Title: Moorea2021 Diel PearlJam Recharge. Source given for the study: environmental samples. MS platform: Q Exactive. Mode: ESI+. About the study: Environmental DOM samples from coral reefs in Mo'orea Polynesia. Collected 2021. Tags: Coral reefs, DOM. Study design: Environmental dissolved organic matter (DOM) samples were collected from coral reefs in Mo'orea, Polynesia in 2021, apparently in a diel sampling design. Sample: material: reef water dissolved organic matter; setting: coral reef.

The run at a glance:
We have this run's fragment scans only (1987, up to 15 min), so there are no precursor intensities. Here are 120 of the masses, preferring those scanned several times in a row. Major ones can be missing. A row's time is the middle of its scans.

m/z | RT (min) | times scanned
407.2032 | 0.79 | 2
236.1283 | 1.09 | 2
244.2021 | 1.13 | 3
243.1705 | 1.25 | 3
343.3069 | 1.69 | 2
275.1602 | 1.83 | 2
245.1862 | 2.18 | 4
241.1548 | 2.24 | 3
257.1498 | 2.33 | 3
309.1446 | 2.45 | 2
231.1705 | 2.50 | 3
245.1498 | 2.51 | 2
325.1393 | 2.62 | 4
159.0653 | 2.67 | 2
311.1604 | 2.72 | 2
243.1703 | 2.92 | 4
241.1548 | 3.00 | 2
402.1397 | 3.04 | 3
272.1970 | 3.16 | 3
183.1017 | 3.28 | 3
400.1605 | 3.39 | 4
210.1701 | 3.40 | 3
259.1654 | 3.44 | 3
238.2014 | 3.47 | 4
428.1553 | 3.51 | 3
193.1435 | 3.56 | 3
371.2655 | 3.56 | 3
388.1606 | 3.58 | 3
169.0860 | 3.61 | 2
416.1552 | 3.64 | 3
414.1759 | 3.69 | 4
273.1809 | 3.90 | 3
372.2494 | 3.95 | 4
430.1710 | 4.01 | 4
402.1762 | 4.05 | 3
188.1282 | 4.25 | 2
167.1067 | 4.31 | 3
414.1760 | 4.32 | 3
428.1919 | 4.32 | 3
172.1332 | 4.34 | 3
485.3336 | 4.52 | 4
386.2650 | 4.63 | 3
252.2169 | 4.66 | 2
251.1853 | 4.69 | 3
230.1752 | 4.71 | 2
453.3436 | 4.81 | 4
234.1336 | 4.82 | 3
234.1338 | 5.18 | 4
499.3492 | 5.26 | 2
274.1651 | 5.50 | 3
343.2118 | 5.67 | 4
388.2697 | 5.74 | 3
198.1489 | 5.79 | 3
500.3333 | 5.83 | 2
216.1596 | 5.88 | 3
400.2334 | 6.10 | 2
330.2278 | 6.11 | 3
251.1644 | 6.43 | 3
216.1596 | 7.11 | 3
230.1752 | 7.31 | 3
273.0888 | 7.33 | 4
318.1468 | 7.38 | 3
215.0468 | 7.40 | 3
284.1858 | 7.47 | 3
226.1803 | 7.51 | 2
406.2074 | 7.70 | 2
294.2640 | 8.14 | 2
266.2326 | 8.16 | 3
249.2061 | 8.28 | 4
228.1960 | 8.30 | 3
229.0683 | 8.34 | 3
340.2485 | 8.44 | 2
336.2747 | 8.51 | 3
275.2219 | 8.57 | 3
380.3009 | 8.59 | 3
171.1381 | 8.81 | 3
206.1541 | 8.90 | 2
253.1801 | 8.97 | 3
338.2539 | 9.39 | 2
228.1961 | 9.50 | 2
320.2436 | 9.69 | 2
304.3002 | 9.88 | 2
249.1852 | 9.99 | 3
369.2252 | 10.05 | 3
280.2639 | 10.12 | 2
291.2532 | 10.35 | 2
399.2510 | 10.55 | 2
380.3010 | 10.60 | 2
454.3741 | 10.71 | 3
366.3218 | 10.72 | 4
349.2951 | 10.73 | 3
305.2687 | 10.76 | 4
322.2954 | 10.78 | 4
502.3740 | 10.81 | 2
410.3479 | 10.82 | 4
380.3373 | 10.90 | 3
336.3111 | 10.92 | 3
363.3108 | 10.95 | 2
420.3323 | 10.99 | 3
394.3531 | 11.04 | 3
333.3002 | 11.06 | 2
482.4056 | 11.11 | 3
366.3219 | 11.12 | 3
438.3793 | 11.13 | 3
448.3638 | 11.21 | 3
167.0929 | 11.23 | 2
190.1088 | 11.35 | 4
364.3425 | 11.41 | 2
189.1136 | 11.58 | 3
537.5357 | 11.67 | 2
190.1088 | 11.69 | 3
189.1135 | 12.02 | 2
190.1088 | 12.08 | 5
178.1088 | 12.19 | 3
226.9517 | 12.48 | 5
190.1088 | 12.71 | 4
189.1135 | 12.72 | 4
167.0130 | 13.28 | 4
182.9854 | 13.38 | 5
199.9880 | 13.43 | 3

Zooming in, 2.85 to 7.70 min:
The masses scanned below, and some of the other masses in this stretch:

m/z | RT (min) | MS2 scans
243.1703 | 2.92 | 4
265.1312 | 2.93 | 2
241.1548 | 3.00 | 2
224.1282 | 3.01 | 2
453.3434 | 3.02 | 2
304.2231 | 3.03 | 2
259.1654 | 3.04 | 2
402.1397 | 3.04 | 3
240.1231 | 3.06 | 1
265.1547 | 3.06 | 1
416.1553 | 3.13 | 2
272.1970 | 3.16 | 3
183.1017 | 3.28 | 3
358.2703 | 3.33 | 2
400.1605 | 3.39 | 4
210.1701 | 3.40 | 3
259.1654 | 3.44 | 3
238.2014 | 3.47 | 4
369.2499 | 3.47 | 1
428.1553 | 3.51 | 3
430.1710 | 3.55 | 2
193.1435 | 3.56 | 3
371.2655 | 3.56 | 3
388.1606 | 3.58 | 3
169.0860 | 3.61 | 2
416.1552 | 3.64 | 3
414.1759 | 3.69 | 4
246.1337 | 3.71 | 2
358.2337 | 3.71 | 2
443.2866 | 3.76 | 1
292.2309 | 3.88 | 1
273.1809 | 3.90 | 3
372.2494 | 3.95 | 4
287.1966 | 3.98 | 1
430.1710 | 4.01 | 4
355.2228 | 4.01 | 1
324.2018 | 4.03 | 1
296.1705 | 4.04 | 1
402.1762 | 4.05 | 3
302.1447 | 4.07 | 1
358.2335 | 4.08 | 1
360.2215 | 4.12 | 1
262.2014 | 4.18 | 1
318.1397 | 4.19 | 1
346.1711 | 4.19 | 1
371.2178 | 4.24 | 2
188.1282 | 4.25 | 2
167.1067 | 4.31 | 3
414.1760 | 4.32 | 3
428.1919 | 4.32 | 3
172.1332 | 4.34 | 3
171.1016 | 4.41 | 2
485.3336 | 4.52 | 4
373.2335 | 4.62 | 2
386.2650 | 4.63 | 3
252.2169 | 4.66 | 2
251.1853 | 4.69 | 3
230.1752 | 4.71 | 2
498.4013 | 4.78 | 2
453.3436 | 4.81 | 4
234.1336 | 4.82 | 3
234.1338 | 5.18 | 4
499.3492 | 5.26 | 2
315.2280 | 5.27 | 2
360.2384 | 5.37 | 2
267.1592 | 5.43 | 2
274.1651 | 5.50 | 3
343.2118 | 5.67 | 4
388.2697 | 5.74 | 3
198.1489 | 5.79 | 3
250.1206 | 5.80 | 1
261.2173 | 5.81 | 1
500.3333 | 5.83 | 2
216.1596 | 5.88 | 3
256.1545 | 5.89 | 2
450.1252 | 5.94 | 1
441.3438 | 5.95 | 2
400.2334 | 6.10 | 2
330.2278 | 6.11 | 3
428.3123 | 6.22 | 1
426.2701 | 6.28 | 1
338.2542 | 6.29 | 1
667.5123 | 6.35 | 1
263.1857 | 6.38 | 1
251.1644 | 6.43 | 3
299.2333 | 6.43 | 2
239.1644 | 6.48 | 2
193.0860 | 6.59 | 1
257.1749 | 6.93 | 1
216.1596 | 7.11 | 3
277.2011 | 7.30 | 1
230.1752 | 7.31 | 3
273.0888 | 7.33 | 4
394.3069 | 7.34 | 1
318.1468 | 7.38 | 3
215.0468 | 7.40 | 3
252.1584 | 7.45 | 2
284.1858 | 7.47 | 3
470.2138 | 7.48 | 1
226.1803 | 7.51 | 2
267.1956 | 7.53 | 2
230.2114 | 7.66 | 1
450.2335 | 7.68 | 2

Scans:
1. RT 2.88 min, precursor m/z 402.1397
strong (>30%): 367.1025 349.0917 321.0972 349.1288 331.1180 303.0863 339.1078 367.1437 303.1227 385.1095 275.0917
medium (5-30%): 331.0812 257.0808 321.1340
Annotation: The ion is C17H24NO10+.
Peak formulas, by exact mass:
257.0808 C15H13O4+
275.0917 C15H15O5+
303.0863 C16H15O6+
321.0972 C16H17O7+
331.0812 C17H15O7+
339.1078 C16H19O8+ (CH5NO2 lost)
349.0917 C17H17O8+ (2 H2O + NH3 lost)
367.1025 C17H19O9+ (H2O + NH3 lost)

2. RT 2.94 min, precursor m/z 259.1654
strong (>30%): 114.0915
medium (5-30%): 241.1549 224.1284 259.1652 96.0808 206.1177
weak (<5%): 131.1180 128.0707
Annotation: The ion is C12H23N2O4+. Class: Fatty Acyls.
Peak formulas, by exact mass:
96.0808 C6H10N+
114.0915 C6H12NO+
206.1177 C12H16NO2+ (2 H2O + NH3 lost)
224.1284 C12H18NO3+ (H2O + NH3 lost)
241.1549 C12H21N2O3+ (H2O lost)
259.1652 C12H23N2O4+ (precursor)

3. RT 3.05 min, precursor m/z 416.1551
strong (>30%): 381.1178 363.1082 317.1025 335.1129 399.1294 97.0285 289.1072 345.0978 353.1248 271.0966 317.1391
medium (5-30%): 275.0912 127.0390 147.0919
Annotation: Ion C18H26NO10+, likely [M+NH4]+ of C18H22O10; structure open.
Peak formulas, by exact mass:
97.0285 C5H5O2+
127.0390 C6H7O3+
271.0966 C16H15O4+
275.0912 C15H15O5+
289.1072 C16H17O5+
317.1025 C17H17O6+
335.1129 C17H19O7+
345.0978 C18H17O7+
363.1082 C18H19O8+ (2 H2O + NH3 lost)
381.1178 C18H21O9+ (H2O + NH3 lost)
399.1294 C18H23O10+ (NH3 lost)

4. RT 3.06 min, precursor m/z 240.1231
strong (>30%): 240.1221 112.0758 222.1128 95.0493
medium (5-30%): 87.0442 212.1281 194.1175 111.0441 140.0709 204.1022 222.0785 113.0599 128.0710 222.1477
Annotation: The ion is C12H18NO4+.
Peak formulas, by exact mass:
87.0442 C4H7O2+
95.0493 C6H7O+
111.0441 C6H7O2+
112.0758 C6H10NO+
113.0599 C6H9O2+
128.0710 C6H10NO2+
140.0709 C7H10NO2+
194.1175 C11H16NO2+ (CH2O2 lost)
204.1022 C12H14NO2+ (2 H2O lost)
212.1281 C11H18NO3+ (CO lost)
222.1128 C12H16NO3+ (H2O lost)
240.1221 C12H18NO4+ (precursor)

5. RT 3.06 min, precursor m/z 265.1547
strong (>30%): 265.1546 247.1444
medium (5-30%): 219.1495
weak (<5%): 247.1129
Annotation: Ion C14H21N2O3+, likely [M+H]+ of C14H20N2O3; structure open.
Peak formulas, by exact mass:
219.1495 C13H19N2O+ (CH2O2 lost)
247.1444 C14H19N2O2+ (H2O lost)
265.1546 C14H21N2O3+ (precursor)

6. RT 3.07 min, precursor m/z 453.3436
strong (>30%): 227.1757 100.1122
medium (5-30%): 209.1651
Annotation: The ion is C24H45N4O4+.
Peak formulas, by exact mass:
100.1122 C6H14N+
209.1651 C12H21N2O+
227.1757 C12H23N2O2+

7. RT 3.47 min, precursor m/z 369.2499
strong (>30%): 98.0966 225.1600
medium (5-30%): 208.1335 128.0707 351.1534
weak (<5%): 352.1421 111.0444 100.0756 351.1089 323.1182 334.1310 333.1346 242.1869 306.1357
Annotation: Ion formula probably C18H33N4O4+.
Peak formulas, by exact mass:
98.0966 C6H12N+
100.0756 C5H10NO+
111.0444 C6H7O2+
128.0707 C6H10NO2+
208.1335 C12H18NO2+
225.1600 C12H21N2O2+
Structure candidates for C18H32N4O4 [M+H]+, most likely first:
0.14 NC(=O)CCCCC(=O)NC1(NC(=O)CCCCC(N)=O)CCCCC1 (in silico)
0.86 something else

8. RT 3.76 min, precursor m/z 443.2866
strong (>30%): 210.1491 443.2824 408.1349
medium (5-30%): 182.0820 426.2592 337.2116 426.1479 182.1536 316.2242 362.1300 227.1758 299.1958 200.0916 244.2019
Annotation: Ion C21H39N4O6+, likely [M+H]+ of C21H38N4O6; structure open. Class: Carboxylic acids and derivatives.
Peak formulas, by exact mass:
182.0820 C9H12NO3+
182.1536 C11H20NO+
200.0916 C9H14NO4+
210.1491 C12H20NO2+
227.1758 C12H23N2O2+
244.2019 C12H26N3O2+
316.2242 C15H30N3O4+
337.2116 C18H29N2O4+
426.2592 C21H36N3O6+ (NH3 lost)
443.2824 C21H39N4O6+ (precursor)

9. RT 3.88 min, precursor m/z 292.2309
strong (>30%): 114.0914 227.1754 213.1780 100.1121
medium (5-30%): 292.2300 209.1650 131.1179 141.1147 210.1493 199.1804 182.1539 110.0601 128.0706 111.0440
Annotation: Fragments with one fitting formula: 100.1121 C6H14N+.

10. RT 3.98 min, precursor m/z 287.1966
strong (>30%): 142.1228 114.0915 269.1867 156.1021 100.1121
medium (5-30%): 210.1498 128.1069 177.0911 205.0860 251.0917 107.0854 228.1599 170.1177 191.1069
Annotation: Ion C14H27N2O4+, likely [M+H]+ of C14H26N2O4; structure open.
Peak formulas, by exact mass:
100.1121 C6H14N+
107.0854 C8H11+
114.0915 C6H12NO+
128.1069 C7H14NO+
142.1228 C8H16NO+
156.1021 C8H14NO2+
170.1177 C9H16NO2+
177.0911 C11H13O2+
191.1069 C12H15O2+
210.1498 C12H20NO2+ (C2H7NO2 lost)
228.1599 C12H22NO3+ (C2H5NO lost)
269.1867 C14H25N2O3+ (H2O lost)

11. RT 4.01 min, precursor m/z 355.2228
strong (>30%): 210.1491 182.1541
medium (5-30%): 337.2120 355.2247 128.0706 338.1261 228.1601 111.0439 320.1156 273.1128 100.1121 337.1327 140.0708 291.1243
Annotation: The ion is C18H31N2O5+. This scan alone may not settle the call.
Peak formulas, by exact mass:
100.1121 C6H14N+
111.0439 C6H7O2+
128.0706 C6H10NO2+
140.0708 C7H10NO2+
182.1541 C11H20NO+
210.1491 C12H20NO2+
228.1601 C12H22NO3+
337.2120 C18H29N2O4+ (H2O lost)
355.2247 C18H31N2O5+ (precursor)
Structure candidates, most likely first:
0.15 O=C(O)CCCCC(=O)NCCCCCCNC(=O)CCCCC(=O)O as [M+H-H2O]+
0.04 O=C1CCCCC(=O)OC(=O)CCCCC(=O)NCCCCCCN1 as [M+H]+ (in silico)
0.81 something else

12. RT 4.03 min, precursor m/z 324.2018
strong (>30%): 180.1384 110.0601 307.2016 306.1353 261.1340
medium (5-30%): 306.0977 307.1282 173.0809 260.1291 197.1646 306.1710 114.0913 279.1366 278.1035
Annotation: The ion is C14H30NO7+. This scan alone may not settle the call.
Peak formulas, by exact mass:
173.0809 C8H13O4+
180.1384 C11H18NO+
261.1340 C12H21O6+

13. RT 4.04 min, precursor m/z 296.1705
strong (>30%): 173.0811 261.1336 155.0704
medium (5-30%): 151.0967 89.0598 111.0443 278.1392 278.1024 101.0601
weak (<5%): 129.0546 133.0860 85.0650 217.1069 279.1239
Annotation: The ion is C12H26NO7+.
Peak formulas, by exact mass:
89.0598 C4H9O2+
101.0601 C5H9O2+
111.0443 C6H7O2+
129.0546 C6H9O3+
133.0860 C6H13O3+
151.0967 C6H15O4+
155.0704 C8H11O3+
261.1336 C12H21O6+ (H2O + NH3 lost)

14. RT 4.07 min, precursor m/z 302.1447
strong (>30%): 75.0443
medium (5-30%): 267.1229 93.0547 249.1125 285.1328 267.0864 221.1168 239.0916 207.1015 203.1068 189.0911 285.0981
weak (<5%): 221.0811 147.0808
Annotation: Fragments with one fitting formula: 93.0547 C3H9O3+, 75.0443 C3H7O2+. Tentative formulas, best first: C10H24NO9+, score 0.11.

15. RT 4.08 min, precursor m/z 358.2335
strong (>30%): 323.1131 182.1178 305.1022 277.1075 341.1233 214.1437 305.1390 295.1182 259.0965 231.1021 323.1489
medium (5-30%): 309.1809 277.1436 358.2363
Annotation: The ion is C17H32N3O5+. This scan alone may not settle the call. Some main peaks are unassigned, so the spectrum may be mixed.

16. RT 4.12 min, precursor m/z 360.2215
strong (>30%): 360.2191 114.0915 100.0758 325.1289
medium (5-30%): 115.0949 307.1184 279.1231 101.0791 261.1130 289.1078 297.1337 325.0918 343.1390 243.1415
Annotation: Ion formula probably C17H31N2O6+. The selected precursor is its M+1 isotope peak.

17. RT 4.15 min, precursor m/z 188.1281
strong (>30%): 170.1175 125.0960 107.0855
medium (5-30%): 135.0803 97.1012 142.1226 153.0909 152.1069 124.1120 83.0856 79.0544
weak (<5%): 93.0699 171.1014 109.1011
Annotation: [M+H]+ of C9H17NO3; best candidate, uncertain: 9-amino-9-oxononanoic acid, NC(=O)CCCCCCCC(=O)O. Class: Fatty Acyls.
Peak formulas, by exact mass:
79.0544 C6H7+
83.0856 C6H11+
93.0699 C7H9+
97.1012 C7H13+ (C2H5NO3 lost)
107.0855 C8H11+
124.1120 C8H14N+ (CH2O2 + H2O lost)
125.0960 C8H13O+ (CH5NO2 lost)
135.0803 C9H11O+ (2 H2O + NH3 lost)
142.1226 C8H16NO+ (CH2O2 lost)
152.1069 C9H14NO+ (2 H2O lost)
153.0909 C9H13O2+ (H2O + NH3 lost)
170.1175 C9H16NO2+ (H2O lost)
Structure candidates for C9H17NO3 [M+H]+, most likely first:
0.53 9-amino-9-oxononanoic acid, NC(=O)CCCCCCCC(=O)O
0.07 8-amino-7-oxononanoic acid, CC(N)C(=O)CCCCCC(=O)O
0.05 8-amino-2-methyl-8-oxooctanoic acid, CC(CCCCCC(N)=O)C(=O)O
0.35 something else

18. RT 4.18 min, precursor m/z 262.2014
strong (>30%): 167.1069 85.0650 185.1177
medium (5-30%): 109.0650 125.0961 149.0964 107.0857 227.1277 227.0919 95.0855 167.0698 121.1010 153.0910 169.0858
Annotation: Ion C13H28NO4+, likely [M+NH4]+ of C13H24O4; structure open.
Peak formulas, by exact mass:
85.0650 C5H9O+
95.0855 C7H11+
107.0857 C8H11+
109.0650 C7H9O+
121.1010 C9H13+
125.0961 C8H13O+
149.0964 C10H13O+
167.1069 C10H15O2+
185.1177 C10H17O3+

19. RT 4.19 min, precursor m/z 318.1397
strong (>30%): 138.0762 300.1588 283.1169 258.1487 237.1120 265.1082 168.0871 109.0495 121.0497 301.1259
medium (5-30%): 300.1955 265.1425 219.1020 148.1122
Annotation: Mass differences fit C6H12O6 to 138.0762. Fragments with one fitting formula: 121.0497 C4H9O4+, 109.0495 C3H9O4+.

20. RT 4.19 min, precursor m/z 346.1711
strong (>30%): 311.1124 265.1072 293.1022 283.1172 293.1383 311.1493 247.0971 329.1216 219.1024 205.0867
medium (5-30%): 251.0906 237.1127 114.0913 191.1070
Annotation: Fragments with one fitting formula: 114.0913 C6H12NO+.

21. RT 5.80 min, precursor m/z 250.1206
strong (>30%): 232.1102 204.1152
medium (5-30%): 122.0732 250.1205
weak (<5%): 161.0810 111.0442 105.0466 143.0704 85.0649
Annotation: Ion C11H21ClNO3+, likely [M+H]+ of C11H20ClNO3; structure open. Class: Fatty Acyls.
Peak formulas, by exact mass:
122.0732 C5H13ClN+
204.1152 C10H19ClNO+ (CH2O2 lost)
232.1102 C11H19ClNO2+ (H2O lost)
250.1205 C11H21ClNO3+ (precursor)
Structure candidates for C11H20ClNO3 [M+H]+, most likely first:
0.21 O=C(O)CCCCC(=O)NCCCCCCl (in silico)
0.79 something else

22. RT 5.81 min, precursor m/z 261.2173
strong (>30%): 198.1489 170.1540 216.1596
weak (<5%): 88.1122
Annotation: The ion is C13H29N2O3+.
Peak formulas, by exact mass:
88.1122 C5H14N+
170.1540 C10H20NO+ (C3H9NO2 lost)
198.1489 C11H20NO2+
216.1596 C11H22NO3+ (C2H7N lost)

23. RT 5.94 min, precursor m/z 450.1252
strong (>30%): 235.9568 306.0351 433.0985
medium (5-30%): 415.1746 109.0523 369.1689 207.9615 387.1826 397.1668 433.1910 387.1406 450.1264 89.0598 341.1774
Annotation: Mass differences fit NH3 to 433.0985. Tentative formulas, best first: C21H25ClN3O4S+, score 0.60; C22H25KN3O3S+, score 0.10. If right, neutral C21H24ClN3O4S, [M+H]+. If C21H25ClN3O4S+: assigned product ions: 433.0985 C21H22ClN2O4S+, 306.0351 C15H13ClNO2S+, 109.0523 C3H10ClN2+.

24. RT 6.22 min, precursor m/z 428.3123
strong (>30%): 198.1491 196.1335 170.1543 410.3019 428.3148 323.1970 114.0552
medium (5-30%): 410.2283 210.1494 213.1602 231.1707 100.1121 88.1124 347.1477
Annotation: Ion C22H42N3O5+, likely [M+H]+ of C22H41N3O5; structure open.
Peak formulas, by exact mass:
88.1124 C5H14N+
100.1121 C6H14N+
114.0552 C5H8NO2+
170.1543 C10H20NO+
196.1335 C11H18NO2+
198.1491 C11H20NO2+
210.1494 C12H20NO2+
213.1602 C11H21N2O2+
231.1707 C11H23N2O3+
410.3019 C22H40N3O4+ (H2O lost)
428.3148 C22H42N3O5+ (precursor)

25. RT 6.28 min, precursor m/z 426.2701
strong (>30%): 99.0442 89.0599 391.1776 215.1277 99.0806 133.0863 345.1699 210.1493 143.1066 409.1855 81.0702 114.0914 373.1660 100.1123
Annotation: The ion is C19H40NO9+.
Peak formulas, by exact mass:
81.0702 C6H9+
89.0599 C4H9O2+
99.0442 C5H7O2+
99.0806 C6H11O+
133.0863 C6H13O3+
143.1066 C8H15O2+
210.1493 C12H20NO2+
215.1277 C11H19O4+

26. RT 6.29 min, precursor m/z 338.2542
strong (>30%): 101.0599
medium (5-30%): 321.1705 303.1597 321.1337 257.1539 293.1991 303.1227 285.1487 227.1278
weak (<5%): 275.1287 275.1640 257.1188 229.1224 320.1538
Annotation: Ion C16H36NO6+, likely [M+NH4]+ of C16H32O6; structure open.
Peak formulas, by exact mass:
101.0599 C5H9O2+

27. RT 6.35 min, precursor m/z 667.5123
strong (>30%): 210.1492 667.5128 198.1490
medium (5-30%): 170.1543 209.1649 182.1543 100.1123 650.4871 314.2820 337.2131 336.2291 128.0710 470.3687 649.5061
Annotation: Ion C35H67N6O6+, likely [M+H]+ of C35H66N6O6; structure open.
Peak formulas, by exact mass:
100.1123 C6H14N+
128.0710 C6H10NO2+
170.1543 C10H20NO+
182.1543 C11H20NO+
198.1490 C11H20NO2+
209.1649 C12H21N2O+
210.1492 C12H20NO2+
336.2291 C18H30N3O3+
650.4871 C35H64N5O6+ (NH3 lost)
667.5128 C35H67N6O6+ (precursor)

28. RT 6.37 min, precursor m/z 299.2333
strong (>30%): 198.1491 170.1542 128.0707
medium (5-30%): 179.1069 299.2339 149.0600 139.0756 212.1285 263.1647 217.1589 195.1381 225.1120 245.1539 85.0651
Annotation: Ion C16H31N2O3+, likely [M+H]+ of C16H30N2O3; structure open.
Peak formulas, by exact mass:
85.0651 C5H9O+
128.0707 C6H10NO2+
139.0756 C8H11O2+
149.0600 C9H9O2+
170.1542 C10H20NO+
195.1381 C12H19O2+
198.1491 C11H20NO2+
212.1285 C11H18NO3+ (C5H13N lost)
217.1589 C15H21O+
299.2339 C16H31N2O3+ (precursor)

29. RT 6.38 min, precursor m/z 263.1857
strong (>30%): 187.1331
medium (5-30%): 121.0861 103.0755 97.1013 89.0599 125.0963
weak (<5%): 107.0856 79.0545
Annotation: Ion C13H27O5+, likely [M+H]+ of C13H26O5; structure open. Class: Fatty Acyls.
Peak formulas, by exact mass:
89.0599 C4H9O2+
97.1013 C7H13+
103.0755 C5H11O2+
121.0861 C5H13O3+
125.0963 C8H13O+
187.1331 C10H19O3+ (C3H8O2 lost)
Structure candidates for C13H26O5 [M+H]+, most likely first:
0.17 COCCOCCOC(=O)CCCCCCCO (in silico)
0.83 something else

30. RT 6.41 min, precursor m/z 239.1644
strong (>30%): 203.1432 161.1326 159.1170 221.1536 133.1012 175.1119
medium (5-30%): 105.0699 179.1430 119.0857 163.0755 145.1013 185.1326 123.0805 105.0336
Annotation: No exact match. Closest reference: 7-methylidene-10-oxo-4-propan-2-ylundec-5-enoic acid, C=C(C=CC(CCC(=O)O)C(C)C)CCC(C)=O ([M+H]+ 253.1798), shifted by -14.0157 (-CH2). (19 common, 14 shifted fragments) Ion C14H23O3+, neutral C14H22O3. The link is tentative.
Peak formulas, by exact mass:
105.0699 C8H9+
119.0857 C9H11+
123.0805 C8H11O+
133.1012 C10H13+
145.1013 C11H13+
159.1170 C12H15+
161.1326 C12H17+ (C2H6O3 lost)
175.1119 C12H15O+
179.1430 C12H19O+ (C2H4O2 lost)
185.1326 C14H17+ (3 H2O lost)
203.1432 C14H19O+ (2 H2O lost)
221.1536 C14H21O2+ (H2O lost)

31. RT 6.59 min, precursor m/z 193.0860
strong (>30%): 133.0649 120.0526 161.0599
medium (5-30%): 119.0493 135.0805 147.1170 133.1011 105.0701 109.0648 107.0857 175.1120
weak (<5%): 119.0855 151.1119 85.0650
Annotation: The ion is C11H13O3+.
Peak formulas, by exact mass:
105.0701 C8H9+ (C3H4O3 lost)
107.0857 C8H11+ (C3H2O3 lost)
109.0648 C7H9O+ (C4H4O2 lost)
119.0493 C8H7O+ (C3H6O2 lost)
119.0855 C9H11+ (C2H2O3 lost)
133.0649 C9H9O+ (C2H4O2 lost)
135.0805 C9H11O+ (C2H2O2 lost)
161.0599 C10H9O2+ (CH4O lost)

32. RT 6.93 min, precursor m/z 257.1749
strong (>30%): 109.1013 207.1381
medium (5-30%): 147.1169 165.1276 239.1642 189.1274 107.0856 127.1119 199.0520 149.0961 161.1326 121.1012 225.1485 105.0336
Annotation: Ion C14H25O4+, likely [M+H]+ of C14H24O4; structure open.
Peak formulas, by exact mass:
105.0336 C7H5O+
107.0856 C8H11+
109.1013 C8H13+
121.1012 C9H13+
127.1119 C8H15O+
147.1169 C11H15+
161.1326 C12H17+
165.1276 C11H17O+ (C3H8O3 lost)
189.1274 C13H17O+
207.1381 C13H19O2+
225.1485 C13H21O3+ (CH4O lost)
239.1642 C14H23O3+ (H2O lost)

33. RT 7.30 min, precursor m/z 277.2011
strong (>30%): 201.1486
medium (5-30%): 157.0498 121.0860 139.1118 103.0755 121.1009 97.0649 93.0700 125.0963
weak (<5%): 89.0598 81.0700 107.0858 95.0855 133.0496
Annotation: Ion C14H29O5+, likely [M+H]+ of C14H28O5; structure open.
Peak formulas, by exact mass:
81.0700 C6H9+
89.0598 C4H9O2+
93.0700 C7H9+
97.0649 C6H9O+
103.0755 C5H11O2+
121.0860 C5H13O3+
121.1009 C9H13+
125.0963 C8H13O+
139.1118 C9H15O+
201.1486 C11H21O3+ (C3H8O2 lost)
Structure candidates for C14H28O5 [M+H]+, most likely first:
0.13 COCCOCCOC(=O)CCCCCCCCO (in silico)
0.87 something else

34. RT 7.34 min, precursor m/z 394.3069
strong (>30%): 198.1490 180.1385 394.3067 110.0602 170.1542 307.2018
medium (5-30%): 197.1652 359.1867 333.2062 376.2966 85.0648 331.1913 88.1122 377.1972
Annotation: The ion is C22H40N3O3+.
Peak formulas, by exact mass:
85.0648 C5H9O+
88.1122 C5H14N+
110.0602 C6H8NO+
170.1542 C10H20NO+
180.1385 C11H18NO+
197.1652 C11H21N2O+
198.1490 C11H20NO2+
307.2018 C17H27N2O3+ (C5H13N lost)
376.2966 C22H38N3O2+ (H2O lost)
394.3067 C22H40N3O3+ (precursor)

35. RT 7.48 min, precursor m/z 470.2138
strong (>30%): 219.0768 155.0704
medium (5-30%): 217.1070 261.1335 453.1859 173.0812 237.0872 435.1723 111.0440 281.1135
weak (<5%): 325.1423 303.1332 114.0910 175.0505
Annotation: The ion is C21H32N3O9+.
Peak formulas, by exact mass:
111.0440 C6H7O2+
114.0910 C6H12NO+
155.0704 C8H11O3+
173.0812 C8H13O4+
217.1070 C10H17O5+
219.0768 C11H11N2O3+
237.0872 C11H13N2O4+
261.1335 C12H21O6+
281.1135 C13H17N2O5+
453.1859 C21H29N2O9+ (NH3 lost)

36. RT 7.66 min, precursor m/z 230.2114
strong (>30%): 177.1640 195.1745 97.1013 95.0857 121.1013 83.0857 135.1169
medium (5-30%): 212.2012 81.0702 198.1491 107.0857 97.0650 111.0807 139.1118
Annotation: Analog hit: delta-Tridecalactone | CCCCCCCCC1CCCC(=O)O1 | [M+H]+ | delta +17.0265 | +H3N. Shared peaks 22, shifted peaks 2. Ion formula C13H28NO2+. The link is tentative.
Peak formulas, by exact mass:
81.0702 C6H9+
83.0857 C6H11+
95.0857 C7H11+
97.1013 C7H13+
107.0857 C8H11+
121.1013 C9H13+
135.1169 C10H15+
177.1640 C13H21+ (2 H2O + NH3 lost)
195.1745 C13H23O+ (H2O + NH3 lost)
212.2012 C13H26NO+ (H2O lost)

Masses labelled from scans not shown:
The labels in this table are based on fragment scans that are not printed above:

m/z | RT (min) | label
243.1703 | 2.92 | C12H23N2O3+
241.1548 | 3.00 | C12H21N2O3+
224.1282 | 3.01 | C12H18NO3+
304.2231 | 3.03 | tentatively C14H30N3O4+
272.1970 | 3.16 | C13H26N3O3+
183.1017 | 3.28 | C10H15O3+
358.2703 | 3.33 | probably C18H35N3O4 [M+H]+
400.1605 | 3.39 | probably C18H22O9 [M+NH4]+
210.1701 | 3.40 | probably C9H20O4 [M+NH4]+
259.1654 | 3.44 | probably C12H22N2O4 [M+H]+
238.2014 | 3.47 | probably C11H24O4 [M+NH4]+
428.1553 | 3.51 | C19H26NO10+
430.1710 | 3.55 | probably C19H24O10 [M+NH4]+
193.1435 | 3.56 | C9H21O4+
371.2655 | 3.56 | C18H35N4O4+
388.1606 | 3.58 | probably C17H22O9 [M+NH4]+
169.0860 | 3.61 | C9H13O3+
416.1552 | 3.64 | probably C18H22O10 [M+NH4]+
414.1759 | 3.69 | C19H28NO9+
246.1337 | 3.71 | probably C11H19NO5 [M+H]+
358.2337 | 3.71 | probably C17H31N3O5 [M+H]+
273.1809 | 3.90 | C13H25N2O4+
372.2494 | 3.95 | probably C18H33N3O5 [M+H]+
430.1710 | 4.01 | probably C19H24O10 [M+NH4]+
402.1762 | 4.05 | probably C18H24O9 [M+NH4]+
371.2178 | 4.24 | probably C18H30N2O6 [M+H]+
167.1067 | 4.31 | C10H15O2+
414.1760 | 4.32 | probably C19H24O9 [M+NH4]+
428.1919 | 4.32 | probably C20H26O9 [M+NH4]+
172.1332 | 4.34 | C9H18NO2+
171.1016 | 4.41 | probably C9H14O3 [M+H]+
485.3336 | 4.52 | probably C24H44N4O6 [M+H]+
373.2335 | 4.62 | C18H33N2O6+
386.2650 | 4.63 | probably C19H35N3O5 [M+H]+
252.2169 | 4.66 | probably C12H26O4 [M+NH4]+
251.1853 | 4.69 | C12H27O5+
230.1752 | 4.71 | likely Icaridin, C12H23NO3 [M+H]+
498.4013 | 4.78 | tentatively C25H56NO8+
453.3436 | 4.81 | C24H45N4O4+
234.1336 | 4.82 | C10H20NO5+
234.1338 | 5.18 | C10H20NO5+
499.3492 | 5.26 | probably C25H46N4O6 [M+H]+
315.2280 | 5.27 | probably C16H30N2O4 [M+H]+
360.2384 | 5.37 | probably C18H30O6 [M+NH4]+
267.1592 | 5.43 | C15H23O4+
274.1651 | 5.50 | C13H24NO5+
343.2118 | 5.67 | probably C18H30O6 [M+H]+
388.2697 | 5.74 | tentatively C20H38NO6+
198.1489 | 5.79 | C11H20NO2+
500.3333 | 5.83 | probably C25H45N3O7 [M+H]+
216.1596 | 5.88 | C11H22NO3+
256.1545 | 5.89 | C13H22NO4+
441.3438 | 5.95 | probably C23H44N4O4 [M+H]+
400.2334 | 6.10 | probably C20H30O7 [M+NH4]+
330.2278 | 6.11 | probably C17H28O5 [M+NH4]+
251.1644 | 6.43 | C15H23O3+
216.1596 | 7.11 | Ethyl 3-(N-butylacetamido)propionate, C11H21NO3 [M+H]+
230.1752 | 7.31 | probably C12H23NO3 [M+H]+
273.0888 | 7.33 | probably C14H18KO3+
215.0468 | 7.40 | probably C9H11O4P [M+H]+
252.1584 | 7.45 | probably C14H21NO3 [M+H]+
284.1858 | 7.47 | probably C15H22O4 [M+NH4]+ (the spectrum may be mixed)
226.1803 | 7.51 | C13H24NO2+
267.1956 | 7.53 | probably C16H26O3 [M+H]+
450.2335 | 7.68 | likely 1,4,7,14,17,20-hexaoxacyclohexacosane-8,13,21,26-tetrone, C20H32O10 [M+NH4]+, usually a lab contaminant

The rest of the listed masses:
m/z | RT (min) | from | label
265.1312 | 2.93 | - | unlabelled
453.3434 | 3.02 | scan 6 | C24H45N4O4+
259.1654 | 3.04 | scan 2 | C12H23N2O4+
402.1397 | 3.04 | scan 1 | C17H24NO10+
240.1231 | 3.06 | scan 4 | C12H18NO4+
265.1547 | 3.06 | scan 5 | probably C14H20N2O3 [M+H]+
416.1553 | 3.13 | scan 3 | probably C18H22O10 [M+NH4]+
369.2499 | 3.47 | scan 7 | tentatively C18H33N4O4+
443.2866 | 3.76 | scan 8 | probably C21H38N4O6 [M+H]+
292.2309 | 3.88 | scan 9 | unlabelled
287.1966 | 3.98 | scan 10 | probably C14H26N2O4 [M+H]+
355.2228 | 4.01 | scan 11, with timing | probably [M+H-NH3]+ of the molecule that gives 372.2494 (C18H33N3O5)
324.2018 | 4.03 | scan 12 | probably C14H30NO7+
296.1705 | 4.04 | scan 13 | C12H26NO7+
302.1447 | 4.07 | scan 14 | unlabelled
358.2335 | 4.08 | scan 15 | probably C17H32N3O5+ (the spectrum may be mixed)
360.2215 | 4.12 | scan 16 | perhaps an isotope peak of C17H31N2O6+
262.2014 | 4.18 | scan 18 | probably C13H24O4 [M+NH4]+
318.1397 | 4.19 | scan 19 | unlabelled
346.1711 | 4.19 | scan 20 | unlabelled
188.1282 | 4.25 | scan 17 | tentatively 9-amino-9-oxononanoic acid, C9H17NO3 [M+H]+
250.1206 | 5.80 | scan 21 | probably C11H20ClNO3 [M+H]+
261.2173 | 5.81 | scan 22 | C13H29N2O3+
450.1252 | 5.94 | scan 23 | unlabelled
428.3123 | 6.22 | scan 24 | probably C22H41N3O5 [M+H]+
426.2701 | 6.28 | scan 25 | C19H40NO9+
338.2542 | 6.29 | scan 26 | probably C16H32O6 [M+NH4]+
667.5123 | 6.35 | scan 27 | probably C35H66N6O6 [M+H]+
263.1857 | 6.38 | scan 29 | probably C13H26O5 [M+H]+
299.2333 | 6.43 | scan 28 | probably C16H30N2O3 [M+H]+
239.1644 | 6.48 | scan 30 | probably C14H22O3 [M+H]+
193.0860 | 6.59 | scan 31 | C11H13O3+
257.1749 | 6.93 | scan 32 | probably C14H24O4 [M+H]+
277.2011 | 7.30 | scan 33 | probably C14H28O5 [M+H]+
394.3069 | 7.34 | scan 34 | C22H40N3O3+
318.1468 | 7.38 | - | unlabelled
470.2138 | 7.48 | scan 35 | C21H32N3O9+
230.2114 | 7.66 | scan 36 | C13H28NO2+

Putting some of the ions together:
- At 3.95 min, 2 masses probably come from one molecule, C18H33N3O5: 372.2494 [M+H]+ and 355.2228 [M+H-NH3]+.